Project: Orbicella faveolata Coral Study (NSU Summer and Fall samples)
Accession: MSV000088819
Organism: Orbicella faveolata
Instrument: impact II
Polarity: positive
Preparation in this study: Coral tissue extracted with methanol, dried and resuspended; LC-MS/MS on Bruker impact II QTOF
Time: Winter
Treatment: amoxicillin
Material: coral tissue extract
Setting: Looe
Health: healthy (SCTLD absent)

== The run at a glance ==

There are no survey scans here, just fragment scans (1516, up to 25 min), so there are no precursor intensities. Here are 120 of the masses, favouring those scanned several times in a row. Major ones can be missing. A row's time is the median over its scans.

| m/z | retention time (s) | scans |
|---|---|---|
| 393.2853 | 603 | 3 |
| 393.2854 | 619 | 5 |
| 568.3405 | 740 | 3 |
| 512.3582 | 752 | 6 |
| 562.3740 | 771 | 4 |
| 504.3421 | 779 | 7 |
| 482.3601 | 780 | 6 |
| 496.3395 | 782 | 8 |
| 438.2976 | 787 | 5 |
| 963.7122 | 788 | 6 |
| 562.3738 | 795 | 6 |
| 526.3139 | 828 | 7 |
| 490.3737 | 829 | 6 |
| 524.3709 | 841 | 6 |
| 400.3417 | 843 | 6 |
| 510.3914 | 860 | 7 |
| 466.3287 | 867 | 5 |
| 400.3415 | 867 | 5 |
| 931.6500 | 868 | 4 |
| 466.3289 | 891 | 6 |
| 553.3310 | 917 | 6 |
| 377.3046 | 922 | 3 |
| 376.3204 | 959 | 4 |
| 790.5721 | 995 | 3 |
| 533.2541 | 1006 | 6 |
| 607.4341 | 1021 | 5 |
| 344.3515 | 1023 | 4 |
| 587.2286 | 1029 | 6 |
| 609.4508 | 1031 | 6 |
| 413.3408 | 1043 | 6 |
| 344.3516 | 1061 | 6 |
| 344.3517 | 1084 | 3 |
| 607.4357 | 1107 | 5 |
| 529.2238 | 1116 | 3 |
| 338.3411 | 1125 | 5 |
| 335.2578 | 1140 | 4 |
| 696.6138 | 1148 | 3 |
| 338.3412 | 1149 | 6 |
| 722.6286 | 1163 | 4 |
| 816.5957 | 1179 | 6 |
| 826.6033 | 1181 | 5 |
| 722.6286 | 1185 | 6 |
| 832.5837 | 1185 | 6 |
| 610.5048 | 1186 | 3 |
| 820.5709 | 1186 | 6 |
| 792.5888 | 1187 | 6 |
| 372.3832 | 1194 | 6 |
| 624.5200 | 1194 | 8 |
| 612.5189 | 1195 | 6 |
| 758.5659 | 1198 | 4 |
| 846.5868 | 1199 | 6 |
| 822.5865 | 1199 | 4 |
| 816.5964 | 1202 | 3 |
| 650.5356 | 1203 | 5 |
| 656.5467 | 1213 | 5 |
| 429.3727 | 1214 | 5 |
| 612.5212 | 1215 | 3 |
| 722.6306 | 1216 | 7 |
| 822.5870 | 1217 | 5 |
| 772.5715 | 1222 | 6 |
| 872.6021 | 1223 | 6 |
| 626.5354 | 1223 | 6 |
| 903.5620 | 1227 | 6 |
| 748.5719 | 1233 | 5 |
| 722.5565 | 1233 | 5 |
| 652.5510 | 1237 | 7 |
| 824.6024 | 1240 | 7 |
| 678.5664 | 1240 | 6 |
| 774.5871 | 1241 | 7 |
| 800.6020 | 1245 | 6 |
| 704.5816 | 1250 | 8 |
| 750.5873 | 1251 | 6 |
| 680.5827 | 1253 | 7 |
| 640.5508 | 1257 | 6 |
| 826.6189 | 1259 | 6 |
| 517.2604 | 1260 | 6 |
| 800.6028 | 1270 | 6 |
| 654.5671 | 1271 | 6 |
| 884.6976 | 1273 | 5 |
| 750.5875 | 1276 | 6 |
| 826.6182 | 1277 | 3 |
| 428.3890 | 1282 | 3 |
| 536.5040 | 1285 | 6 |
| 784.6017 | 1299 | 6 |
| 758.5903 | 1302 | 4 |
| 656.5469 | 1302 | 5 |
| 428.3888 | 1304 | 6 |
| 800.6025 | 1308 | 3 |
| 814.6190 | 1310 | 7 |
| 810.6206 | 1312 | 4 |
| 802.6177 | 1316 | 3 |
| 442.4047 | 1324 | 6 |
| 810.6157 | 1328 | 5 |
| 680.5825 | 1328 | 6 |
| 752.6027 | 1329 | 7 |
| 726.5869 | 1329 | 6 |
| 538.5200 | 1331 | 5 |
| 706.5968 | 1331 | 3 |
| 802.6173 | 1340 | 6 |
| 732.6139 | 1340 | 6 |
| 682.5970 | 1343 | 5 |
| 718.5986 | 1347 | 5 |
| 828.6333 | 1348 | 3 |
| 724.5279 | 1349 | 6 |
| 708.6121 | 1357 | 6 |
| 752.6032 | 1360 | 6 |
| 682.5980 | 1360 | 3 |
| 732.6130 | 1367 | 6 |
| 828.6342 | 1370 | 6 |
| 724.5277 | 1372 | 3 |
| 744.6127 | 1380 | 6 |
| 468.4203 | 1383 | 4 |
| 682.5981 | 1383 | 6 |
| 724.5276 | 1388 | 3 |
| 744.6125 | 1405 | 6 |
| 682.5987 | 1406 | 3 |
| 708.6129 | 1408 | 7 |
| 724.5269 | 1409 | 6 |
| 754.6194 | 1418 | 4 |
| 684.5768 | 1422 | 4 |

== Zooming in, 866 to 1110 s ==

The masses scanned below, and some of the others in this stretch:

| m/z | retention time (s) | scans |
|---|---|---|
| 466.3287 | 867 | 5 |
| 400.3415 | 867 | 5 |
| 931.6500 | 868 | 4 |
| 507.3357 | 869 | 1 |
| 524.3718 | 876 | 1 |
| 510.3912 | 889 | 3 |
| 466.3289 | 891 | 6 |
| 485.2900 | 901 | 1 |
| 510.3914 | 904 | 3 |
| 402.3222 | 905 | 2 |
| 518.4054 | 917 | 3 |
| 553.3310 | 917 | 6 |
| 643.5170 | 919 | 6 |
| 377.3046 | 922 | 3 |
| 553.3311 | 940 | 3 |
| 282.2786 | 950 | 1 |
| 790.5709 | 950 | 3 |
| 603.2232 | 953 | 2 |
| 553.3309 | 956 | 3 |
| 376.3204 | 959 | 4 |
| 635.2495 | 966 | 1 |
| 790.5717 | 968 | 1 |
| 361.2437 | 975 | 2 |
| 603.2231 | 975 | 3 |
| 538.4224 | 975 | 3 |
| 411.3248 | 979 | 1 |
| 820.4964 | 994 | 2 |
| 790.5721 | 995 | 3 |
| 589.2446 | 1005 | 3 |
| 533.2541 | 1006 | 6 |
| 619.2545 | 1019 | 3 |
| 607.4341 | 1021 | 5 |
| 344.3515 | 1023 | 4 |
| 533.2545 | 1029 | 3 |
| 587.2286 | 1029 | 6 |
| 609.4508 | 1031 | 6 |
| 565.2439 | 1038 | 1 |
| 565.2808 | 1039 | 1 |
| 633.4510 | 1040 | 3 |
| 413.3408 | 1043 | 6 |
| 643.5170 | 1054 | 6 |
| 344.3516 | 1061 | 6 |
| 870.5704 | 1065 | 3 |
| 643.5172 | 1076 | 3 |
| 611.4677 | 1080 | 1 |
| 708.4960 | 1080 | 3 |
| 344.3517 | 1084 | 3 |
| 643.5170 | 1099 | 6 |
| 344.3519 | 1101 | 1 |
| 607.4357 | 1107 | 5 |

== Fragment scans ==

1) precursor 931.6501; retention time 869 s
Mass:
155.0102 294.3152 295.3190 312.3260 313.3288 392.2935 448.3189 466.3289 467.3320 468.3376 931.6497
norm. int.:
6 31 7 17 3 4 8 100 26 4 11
Best ion formula, uncertain: C46H97N2O12P2+.
Peaks:
155.0102: C3H8O5P+
294.3152: C20H40N+
312.3260: C20H42NO+
448.3189: C23H47NO5P+
466.3289: C23H49NO6P+
931.6497: precursor

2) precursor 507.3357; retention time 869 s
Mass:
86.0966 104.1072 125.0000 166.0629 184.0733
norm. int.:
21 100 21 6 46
By mass alone: 104.1072 C5H14NO+, 86.0966 C5H12N+. Possible markers: 104.1072 (choline). No formula scored well. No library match.

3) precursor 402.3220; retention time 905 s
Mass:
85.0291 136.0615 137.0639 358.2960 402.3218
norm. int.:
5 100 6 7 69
C23H40N5O+; most likely C23H39N5O as [M+H]+. No structure assigned.
Peaks:
136.0615: C5H6N5+
358.2960: C21H36N5+
402.3218: precursor
Structure candidates for C23H39N5O [M+H]+, most likely first:
CCCCCCCCCCCCCCCCCC(=O)Nc1ncnc2nc[nH]c12 (in silico) 0.20
none of these 0.80

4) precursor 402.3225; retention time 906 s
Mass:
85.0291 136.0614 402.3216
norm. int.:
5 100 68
C23H40N5O+; most likely C23H39N5O as [M+H]+. No structure assigned. This scan alone may not settle the call.
Peaks:
136.0614: C5H6N5+
402.3216: precursor
Structure candidates for C23H39N5O [M+H]+, most likely first:
CCCCCCCCCCCCCCCCCC(=O)Nc1ncnc2nc[nH]c12 (in silico) 0.18
none of these 0.82

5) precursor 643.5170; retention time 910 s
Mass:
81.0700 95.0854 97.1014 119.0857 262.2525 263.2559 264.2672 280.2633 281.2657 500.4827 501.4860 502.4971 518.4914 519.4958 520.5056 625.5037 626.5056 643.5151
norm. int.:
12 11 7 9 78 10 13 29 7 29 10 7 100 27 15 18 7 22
[M+H]+ of C36H71N2O5P; a weak lead is CCCCCCCCCC=CCCC=CC(O)C(COP(=O)(O)CCN)NC(=O)CCCCCCCCCCCCCCC or something close to it.
Peaks:
81.0700: C6H9+
95.0854: C7H11+
97.1014: C7H13+
119.0857: C9H11+
262.2525: C18H32N+
280.2633: C18H34NO+
500.4827: C34H62NO+
502.4971: C34H64NO+
518.4914: C34H64NO2+
643.5151: precursor

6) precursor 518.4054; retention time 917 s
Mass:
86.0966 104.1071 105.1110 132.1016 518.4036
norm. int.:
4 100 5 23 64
[M+H]+ of C28H55NO7; a weak lead is LDGCC 18:0, CCCCCCCCCCCCCCCCCC(=O)OCC(O)COC(OCC[N+](C)(C)C)C(=O)[O-] or something close to it.
Peaks:
104.1071: C5H14NO+
132.1016: C6H14NO2+
518.4036: precursor

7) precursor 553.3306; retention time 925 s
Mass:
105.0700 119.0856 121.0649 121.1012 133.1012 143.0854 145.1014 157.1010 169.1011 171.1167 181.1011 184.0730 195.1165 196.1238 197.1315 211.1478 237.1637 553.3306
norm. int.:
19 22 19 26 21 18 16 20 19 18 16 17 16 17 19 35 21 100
Candidate ion formulas, none certain: C37H45O4+ 0.77. Assuming C37H45O4+: fragment formulas: 237.1637 C18H21+, 211.1478 C16H19+, 195.1165 C15H15+, 181.1011 C14H13+, 171.1167 C13H15+, 169.1011 C13H13+, 157.1010 C12H13+, 145.1014 C11H13+, 143.0854 C11H11+, 133.1012 C10H13+, 121.1012 C9H13+, 121.0649 C8H9O+, 119.0856 C9H11+, 105.0700 C8H9+. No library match.

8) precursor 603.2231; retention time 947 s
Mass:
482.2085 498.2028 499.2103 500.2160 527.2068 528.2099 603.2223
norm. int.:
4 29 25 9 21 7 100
Best ion formula, uncertain: C35H31N4O6+.
Peaks:
482.2085: C29H28N3O4+
498.2028: C29H28N3O5+
527.2068: C33H27N4O3+
603.2223: precursor
Structure candidates for C35H30N4O6 [M+H]+, most likely first:
C=CC1=C(C)C2=NC1=CC1=C(C)C3=C(O)C(O)(C(=O)OC)C(=C4N=C(C=c5[nH]c(c(C=C)c5C)=C2)C(C)=C4C=CC(=O)O)C3=N1 0.46
none of these 0.54

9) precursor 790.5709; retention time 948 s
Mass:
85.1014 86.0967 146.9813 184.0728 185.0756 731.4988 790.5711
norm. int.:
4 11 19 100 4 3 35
Best ion formula, uncertain: C44H82NNaO7P+. Class: Glycerophospholipids.
Peaks:
86.0967: C5H12N+
146.9813: C2H5NaO4P+
790.5711: precursor

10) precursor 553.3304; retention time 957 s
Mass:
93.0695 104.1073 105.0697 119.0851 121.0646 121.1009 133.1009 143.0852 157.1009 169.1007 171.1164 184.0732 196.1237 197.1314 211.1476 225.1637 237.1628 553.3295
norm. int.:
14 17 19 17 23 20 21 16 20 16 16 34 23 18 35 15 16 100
By mass alone: 171.1164 C13H15+, 169.1007 C13H13+, 157.1009 C12H13+, 143.0852 C11H11+, 133.1009 C10H13+, 121.1009 C9H13+, 119.0851 C9H11+, 105.0697 C8H9+, 104.1073 C5H14NO+, 93.0695 C7H9+. Possible markers: 104.1073 (choline). No formula scored well. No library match.

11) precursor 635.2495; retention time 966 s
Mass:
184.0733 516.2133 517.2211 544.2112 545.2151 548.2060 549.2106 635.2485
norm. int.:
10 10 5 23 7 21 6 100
Candidate ion formulas, none certain: C35H39O11+ 0.22. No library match.

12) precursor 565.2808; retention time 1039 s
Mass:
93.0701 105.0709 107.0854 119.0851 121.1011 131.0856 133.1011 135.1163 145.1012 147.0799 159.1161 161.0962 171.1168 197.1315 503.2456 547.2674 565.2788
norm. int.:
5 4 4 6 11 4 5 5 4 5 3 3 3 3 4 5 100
Formula C27H33FN10O3 ([M+H]+), rings plus double bonds: 16. No structure assigned.
Peaks:
107.0854: C8H11+
119.0851: C9H11+
121.1011: C9H13+
131.0856: C10H11+
133.1011: C10H13+
135.1163: C10H15+
145.1012: C11H13+
159.1161: C12H15+
161.0962: C11H13O+
171.1168: C13H15+
197.1315: C10H16FN3+•
547.2674: C27H32FN10O2+
565.2788: precursor

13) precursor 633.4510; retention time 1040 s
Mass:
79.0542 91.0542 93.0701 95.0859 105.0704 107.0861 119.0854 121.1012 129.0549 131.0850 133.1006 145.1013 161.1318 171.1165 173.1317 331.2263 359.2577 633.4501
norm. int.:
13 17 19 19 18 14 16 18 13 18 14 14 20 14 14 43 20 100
Best ion formula, uncertain: C41H61O5+.
Peaks:
79.0542: C6H7+
91.0542: C7H7+
93.0701: C7H9+
95.0859: C7H11+
105.0704: C8H9+
107.0861: C8H11+
119.0854: C9H11+
121.1012: C9H13+
129.0549: C6H9O3+
131.0850: C10H11+
133.1006: C10H13+
145.1013: C11H13+
161.1318: C12H17+
171.1165: C13H15+
173.1317: C13H17+
331.2263: C21H31O3+
359.2577: C23H35O3+
633.4501: precursor

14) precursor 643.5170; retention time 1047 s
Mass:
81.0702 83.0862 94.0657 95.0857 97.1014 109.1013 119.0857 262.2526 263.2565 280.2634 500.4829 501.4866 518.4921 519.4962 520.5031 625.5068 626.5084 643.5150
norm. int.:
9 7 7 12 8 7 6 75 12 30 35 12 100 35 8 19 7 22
C36H72N2O5P+; most likely C36H71N2O5P as [M+H]+. No structure assigned.
Peaks:
81.0702: C6H9+
83.0862: C6H11+
94.0657: C6H8N+
95.0857: C7H11+
97.1014: C7H13+
109.1013: C8H13+
119.0857: C9H11+
262.2526: C18H32N+
280.2634: C18H34NO+
500.4829: C34H62NO+
518.4921: C34H64NO2+
625.5068: C36H70N2O4P+
643.5150: precursor
Structure candidates for C36H71N2O5P [M+H]+, most likely first:
CCCCCCCCCC=CCCC=CC(O)C(COP(=O)(O)CCN)NC(=O)CCCCCCCCCCCCCCC 0.56
none of these 0.44

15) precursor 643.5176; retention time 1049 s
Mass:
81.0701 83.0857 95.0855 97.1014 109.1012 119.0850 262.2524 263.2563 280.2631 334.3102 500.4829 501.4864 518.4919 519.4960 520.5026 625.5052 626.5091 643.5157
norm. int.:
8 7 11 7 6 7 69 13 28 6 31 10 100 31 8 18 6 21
C36H72N2O5P+; most likely C36H71N2O5P as [M+H]+. No structure assigned.
Peaks:
81.0701: C6H9+
83.0857: C6H11+
95.0855: C7H11+
97.1014: C7H13+
109.1012: C8H13+
119.0850: C9H11+
262.2524: C18H32N+
280.2631: C18H34NO+
334.3102: C22H40NO+
500.4829: C34H62NO+
518.4919: C34H64NO2+
625.5052: C36H70N2O4P+
643.5157: precursor
Structure candidates for C36H71N2O5P [M+H]+, most likely first:
CCCCCCCCCC=CCCC=CC(O)C(COP(=O)(O)CCN)NC(=O)CCCCCCCCCCCCCCC 0.56
none of these 0.44

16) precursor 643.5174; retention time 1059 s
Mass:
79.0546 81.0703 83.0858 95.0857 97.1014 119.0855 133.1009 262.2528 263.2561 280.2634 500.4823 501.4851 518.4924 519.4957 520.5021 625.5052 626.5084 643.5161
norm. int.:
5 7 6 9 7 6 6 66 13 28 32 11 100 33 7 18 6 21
C36H72N2O5P+; most likely C36H71N2O5P as [M+H]+. No structure assigned.
Peaks:
79.0546: C6H7+
81.0703: C6H9+
83.0858: C6H11+
95.0857: C7H11+
97.1014: C7H13+
119.0855: C9H11+
133.1009: C10H13+
262.2528: C18H32N+
280.2634: C18H34NO+
500.4823: C34H62NO+
518.4924: C34H64NO2+
625.5052: C36H70N2O4P+
643.5161: precursor
Structure candidates for C36H71N2O5P [M+H]+, most likely first:
CCCCCCCCCC=CCCC=CC(O)C(COP(=O)(O)CCN)NC(=O)CCCCCCCCCCCCCCC 0.56
none of these 0.44

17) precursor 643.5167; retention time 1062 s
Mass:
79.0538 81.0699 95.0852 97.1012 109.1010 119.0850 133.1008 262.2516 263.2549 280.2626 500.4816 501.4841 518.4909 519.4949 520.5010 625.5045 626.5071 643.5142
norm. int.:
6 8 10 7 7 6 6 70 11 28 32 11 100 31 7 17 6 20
C36H72N2O5P+; most likely C36H71N2O5P as [M+H]+. No structure assigned.
Peaks:
79.0538: C6H7+
81.0699: C6H9+
95.0852: C7H11+
97.1012: C7H13+
109.1010: C8H13+
119.0850: C9H11+
133.1008: C10H13+
280.2626: C18H34NO+
500.4816: C34H62NO+
518.4909: C34H64NO2+
625.5045: C36H70N2O4P+
643.5142: precursor
Structure candidates for C36H71N2O5P [M+H]+, most likely first:
CCCCCCCCCC=CCCC=CC(O)C(COP(=O)(O)CCN)NC(=O)CCCCCCCCCCCCCCC 0.56
none of these 0.44

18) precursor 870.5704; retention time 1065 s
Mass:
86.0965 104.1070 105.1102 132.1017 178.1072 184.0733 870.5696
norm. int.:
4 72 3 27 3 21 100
By mass alone: 104.1070 C5H14NO+, 86.0965 C5H12N+. Possible markers: 104.1070 (choline). No formula scored well. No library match.

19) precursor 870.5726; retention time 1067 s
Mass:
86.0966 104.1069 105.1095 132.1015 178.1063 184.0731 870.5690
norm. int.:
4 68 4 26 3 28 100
By mass alone: 104.1069 C5H14NO+, 86.0966 C5H12N+. Possible markers: 104.1069 (choline). No formula scored well. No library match.

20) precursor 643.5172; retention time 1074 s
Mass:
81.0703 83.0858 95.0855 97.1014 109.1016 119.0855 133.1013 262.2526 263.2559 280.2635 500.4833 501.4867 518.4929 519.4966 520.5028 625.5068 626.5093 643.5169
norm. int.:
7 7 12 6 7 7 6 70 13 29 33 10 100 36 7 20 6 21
C36H72N2O5P+; most likely C36H71N2O5P as [M+H]+. No structure assigned.
Peaks:
81.0703: C6H9+
83.0858: C6H11+
95.0855: C7H11+
97.1014: C7H13+
109.1016: C8H13+
119.0855: C9H11+
133.1013: C10H13+
262.2526: C18H32N+
280.2635: C18H34NO+
500.4833: C34H62NO+
518.4929: C34H64NO2+
625.5068: C36H70N2O4P+
643.5169: precursor
Structure candidates for C36H71N2O5P [M+H]+, most likely first:
CCCCCCCCCC=CCCC=CC(O)C(COP(=O)(O)CCN)NC(=O)CCCCCCCCCCCCCCC 0.56
none of these 0.44

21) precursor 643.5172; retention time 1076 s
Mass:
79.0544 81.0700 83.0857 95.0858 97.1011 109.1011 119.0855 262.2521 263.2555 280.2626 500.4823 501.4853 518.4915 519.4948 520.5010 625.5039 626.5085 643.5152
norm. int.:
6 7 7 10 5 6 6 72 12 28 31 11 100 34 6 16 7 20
C36H72N2O5P+; most likely C36H71N2O5P as [M+H]+. No structure assigned.
Peaks:
79.0544: C6H7+
81.0700: C6H9+
83.0857: C6H11+
95.0858: C7H11+
97.1011: C7H13+
109.1011: C8H13+
119.0855: C9H11+
262.2521: C18H32N+
280.2626: C18H34NO+
500.4823: C34H62NO+
518.4915: C34H64NO2+
643.5152: precursor
Structure candidates for C36H71N2O5P [M+H]+, most likely first:
CCCCCCCCCC=CCCC=CC(O)C(COP(=O)(O)CCN)NC(=O)CCCCCCCCCCCCCCC 0.56
none of these 0.44

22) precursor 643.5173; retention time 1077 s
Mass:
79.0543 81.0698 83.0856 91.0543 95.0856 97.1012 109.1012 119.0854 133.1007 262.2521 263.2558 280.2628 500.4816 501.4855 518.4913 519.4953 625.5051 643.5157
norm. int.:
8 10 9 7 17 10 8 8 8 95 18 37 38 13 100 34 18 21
Best ion formula, uncertain: C36H72N2O5P+.
Peaks:
79.0543: C6H7+
81.0698: C6H9+
83.0856: C6H11+
91.0543: C7H7+
95.0856: C7H11+
97.1012: C7H13+
109.1012: C8H13+
119.0854: C9H11+
133.1007: C10H13+
262.2521: C18H32N+
280.2628: C18H34NO+
500.4816: C34H62NO+
518.4913: C34H64NO2+
625.5051: C36H70N2O4P+
643.5157: precursor
Structure candidates for C36H71N2O5P [M+H]+, most likely first:
CCCCCCCCCC=CCCC=CC(O)C(COP(=O)(O)CCN)NC(=O)CCCCCCCCCCCCCCC 0.56
none of these 0.44

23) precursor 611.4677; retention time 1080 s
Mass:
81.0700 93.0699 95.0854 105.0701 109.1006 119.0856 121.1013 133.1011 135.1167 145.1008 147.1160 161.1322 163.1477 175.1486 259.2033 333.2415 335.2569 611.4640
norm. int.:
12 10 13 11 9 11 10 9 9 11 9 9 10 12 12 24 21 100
The ion is C39H63O5+.
Peaks:
81.0700: C6H9+
93.0699: C7H9+
95.0854: C7H11+
105.0701: C8H9+
109.1006: C8H13+
119.0856: C9H11+
121.1013: C9H13+
133.1011: C10H13+
135.1167: C10H15+
145.1008: C11H13+
147.1160: C11H15+
161.1322: C12H17+
163.1477: C12H19+
175.1486: C13H19+
333.2415: C21H33O3+
335.2569: C21H35O3+
611.4640: precursor

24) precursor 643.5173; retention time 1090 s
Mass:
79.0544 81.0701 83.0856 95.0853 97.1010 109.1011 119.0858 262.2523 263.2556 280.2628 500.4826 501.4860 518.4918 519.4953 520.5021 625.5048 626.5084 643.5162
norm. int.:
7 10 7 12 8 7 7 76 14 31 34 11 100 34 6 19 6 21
C36H72N2O5P+; most likely C36H71N2O5P as [M+H]+. No structure assigned.
Peaks:
79.0544: C6H7+
81.0701: C6H9+
83.0856: C6H11+
95.0853: C7H11+
97.1010: C7H13+
109.1011: C8H13+
119.0858: C9H11+
262.2523: C18H32N+
280.2628: C18H34NO+
500.4826: C34H62NO+
518.4918: C34H64NO2+
625.5048: C36H70N2O4P+
643.5162: precursor
Structure candidates for C36H71N2O5P [M+H]+, most likely first:
CCCCCCCCCC=CCCC=CC(O)C(COP(=O)(O)CCN)NC(=O)CCCCCCCCCCCCCCC 0.56
none of these 0.44

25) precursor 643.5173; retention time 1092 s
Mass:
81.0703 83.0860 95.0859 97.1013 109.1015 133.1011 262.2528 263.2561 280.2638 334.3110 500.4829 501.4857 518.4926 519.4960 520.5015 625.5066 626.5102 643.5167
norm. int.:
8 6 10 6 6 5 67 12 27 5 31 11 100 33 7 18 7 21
C36H72N2O5P+; most likely C36H71N2O5P as [M+H]+. No structure assigned.
Peaks:
81.0703: C6H9+
83.0860: C6H11+
95.0859: C7H11+
97.1013: C7H13+
109.1015: C8H13+
133.1011: C10H13+
262.2528: C18H32N+
280.2638: C18H34NO+
334.3110: C22H40NO+
500.4829: C34H62NO+
518.4926: C34H64NO2+
625.5066: C36H70N2O4P+
643.5167: precursor
Structure candidates for C36H71N2O5P [M+H]+, most likely first:
CCCCCCCCCC=CCCC=CC(O)C(COP(=O)(O)CCN)NC(=O)CCCCCCCCCCCCCCC 0.56
none of these 0.44

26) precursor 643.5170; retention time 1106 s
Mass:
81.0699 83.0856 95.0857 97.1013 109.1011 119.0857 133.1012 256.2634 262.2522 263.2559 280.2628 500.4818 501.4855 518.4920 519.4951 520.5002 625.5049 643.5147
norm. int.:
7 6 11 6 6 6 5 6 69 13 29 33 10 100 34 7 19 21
C36H72N2O5P+; most likely C36H71N2O5P as [M+H]+. No structure assigned.
Peaks:
81.0699: C6H9+
83.0856: C6H11+
95.0857: C7H11+
97.1013: C7H13+
109.1011: C8H13+
119.0857: C9H11+
133.1012: C10H13+
256.2634: C16H34NO+
262.2522: C18H32N+
280.2628: C18H34NO+
500.4818: C34H62NO+
518.4920: C34H64NO2+
625.5049: C36H70N2O4P+
643.5147: precursor
Structure candidates for C36H71N2O5P [M+H]+, most likely first:
CCCCCCCCCC=CCCC=CC(O)C(COP(=O)(O)CCN)NC(=O)CCCCCCCCCCCCCCC 0.56
none of these 0.44

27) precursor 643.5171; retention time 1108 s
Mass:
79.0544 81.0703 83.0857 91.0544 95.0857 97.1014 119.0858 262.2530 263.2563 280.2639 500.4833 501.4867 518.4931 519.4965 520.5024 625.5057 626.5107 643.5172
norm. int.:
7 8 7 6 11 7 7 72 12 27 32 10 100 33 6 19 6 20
C36H72N2O5P+; most likely C36H71N2O5P as [M+H]+. No structure assigned.
Peaks:
79.0544: C6H7+
81.0703: C6H9+
83.0857: C6H11+
91.0544: C7H7+
95.0857: C7H11+
97.1014: C7H13+
119.0858: C9H11+
262.2530: C18H32N+
280.2639: C18H34NO+
500.4833: C34H62NO+
518.4931: C34H64NO2+
625.5057: C36H70N2O4P+
643.5172: precursor
Structure candidates for C36H71N2O5P [M+H]+, most likely first:
CCCCCCCCCC=CCCC=CC(O)C(COP(=O)(O)CCN)NC(=O)CCCCCCCCCCCCCCC 0.56
none of these 0.44

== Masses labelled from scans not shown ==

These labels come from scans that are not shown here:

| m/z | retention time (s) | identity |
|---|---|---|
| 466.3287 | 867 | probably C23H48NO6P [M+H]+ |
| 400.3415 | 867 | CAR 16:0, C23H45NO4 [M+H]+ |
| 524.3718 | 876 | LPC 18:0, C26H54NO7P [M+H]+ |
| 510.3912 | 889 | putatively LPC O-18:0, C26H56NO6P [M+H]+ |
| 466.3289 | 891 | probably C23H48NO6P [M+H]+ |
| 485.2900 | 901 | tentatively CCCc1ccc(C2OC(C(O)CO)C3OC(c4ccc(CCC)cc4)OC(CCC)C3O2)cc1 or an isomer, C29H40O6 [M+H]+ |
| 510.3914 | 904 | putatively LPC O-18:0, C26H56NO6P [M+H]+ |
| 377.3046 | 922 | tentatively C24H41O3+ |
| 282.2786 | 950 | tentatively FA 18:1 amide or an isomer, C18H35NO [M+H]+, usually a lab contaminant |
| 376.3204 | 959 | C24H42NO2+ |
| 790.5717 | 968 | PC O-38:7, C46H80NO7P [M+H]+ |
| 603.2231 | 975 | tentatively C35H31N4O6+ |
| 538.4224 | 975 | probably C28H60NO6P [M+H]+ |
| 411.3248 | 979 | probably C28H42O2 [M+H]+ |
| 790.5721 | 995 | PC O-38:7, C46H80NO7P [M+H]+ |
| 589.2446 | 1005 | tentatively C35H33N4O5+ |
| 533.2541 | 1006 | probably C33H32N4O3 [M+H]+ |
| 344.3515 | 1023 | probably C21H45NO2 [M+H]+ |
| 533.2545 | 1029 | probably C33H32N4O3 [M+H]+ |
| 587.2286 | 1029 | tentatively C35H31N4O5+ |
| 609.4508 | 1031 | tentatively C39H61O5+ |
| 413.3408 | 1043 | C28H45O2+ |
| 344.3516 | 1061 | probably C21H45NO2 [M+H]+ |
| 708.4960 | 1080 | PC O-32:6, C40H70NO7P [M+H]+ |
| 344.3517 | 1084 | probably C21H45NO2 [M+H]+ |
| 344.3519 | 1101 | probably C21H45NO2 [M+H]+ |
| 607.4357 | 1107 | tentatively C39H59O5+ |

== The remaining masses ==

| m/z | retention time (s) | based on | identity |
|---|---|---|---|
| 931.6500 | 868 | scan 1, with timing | probably [2M+H]+ of the molecule that gives 466.3287 (C23H48NO6P) |
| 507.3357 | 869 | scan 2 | unknown |
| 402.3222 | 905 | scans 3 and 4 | probably C23H39N5O [M+H]+ |
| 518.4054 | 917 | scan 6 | tentatively LDGCC 18:0 or an isomer, C28H55NO7 [M+H]+ |
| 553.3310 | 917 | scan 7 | unknown |
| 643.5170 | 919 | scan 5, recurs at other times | tentatively CCCCCCCCCC=CCCC=CC(O)C(COP(=O)(O)CCN)NC(=O)CCCCCCCCCCCCCCC or an isomer, C36H71N2O5P [M+H]+ (perhaps background, or a peak's tail) |
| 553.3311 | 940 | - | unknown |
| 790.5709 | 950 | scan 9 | tentatively C44H82NNaO7P+ |
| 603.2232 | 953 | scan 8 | tentatively C35H31N4O6+ |
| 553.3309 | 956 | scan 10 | unknown |
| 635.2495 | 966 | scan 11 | unknown |
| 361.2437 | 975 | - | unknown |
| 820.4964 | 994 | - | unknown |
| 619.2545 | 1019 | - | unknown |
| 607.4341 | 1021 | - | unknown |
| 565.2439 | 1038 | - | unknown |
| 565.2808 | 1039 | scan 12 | probably C27H33FN10O3 [M+H]+ |
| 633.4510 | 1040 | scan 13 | tentatively C41H61O5+ |
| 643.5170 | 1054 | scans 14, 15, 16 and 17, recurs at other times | probably C36H71N2O5P [M+H]+ (perhaps background, or a peak's tail) |
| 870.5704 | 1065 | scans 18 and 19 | unknown |
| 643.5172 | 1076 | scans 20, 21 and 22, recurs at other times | probably C36H71N2O5P [M+H]+ (perhaps background, or a peak's tail) |
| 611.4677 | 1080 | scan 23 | C39H63O5+ |
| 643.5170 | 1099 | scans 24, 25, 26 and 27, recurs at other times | probably C36H71N2O5P [M+H]+ (perhaps background, or a peak's tail) |

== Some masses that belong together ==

- At 867 s, 2 masses probably come from one molecule, C23H48NO6P: 466.3287 [M+H]+ and 931.6500 [2M+H]+.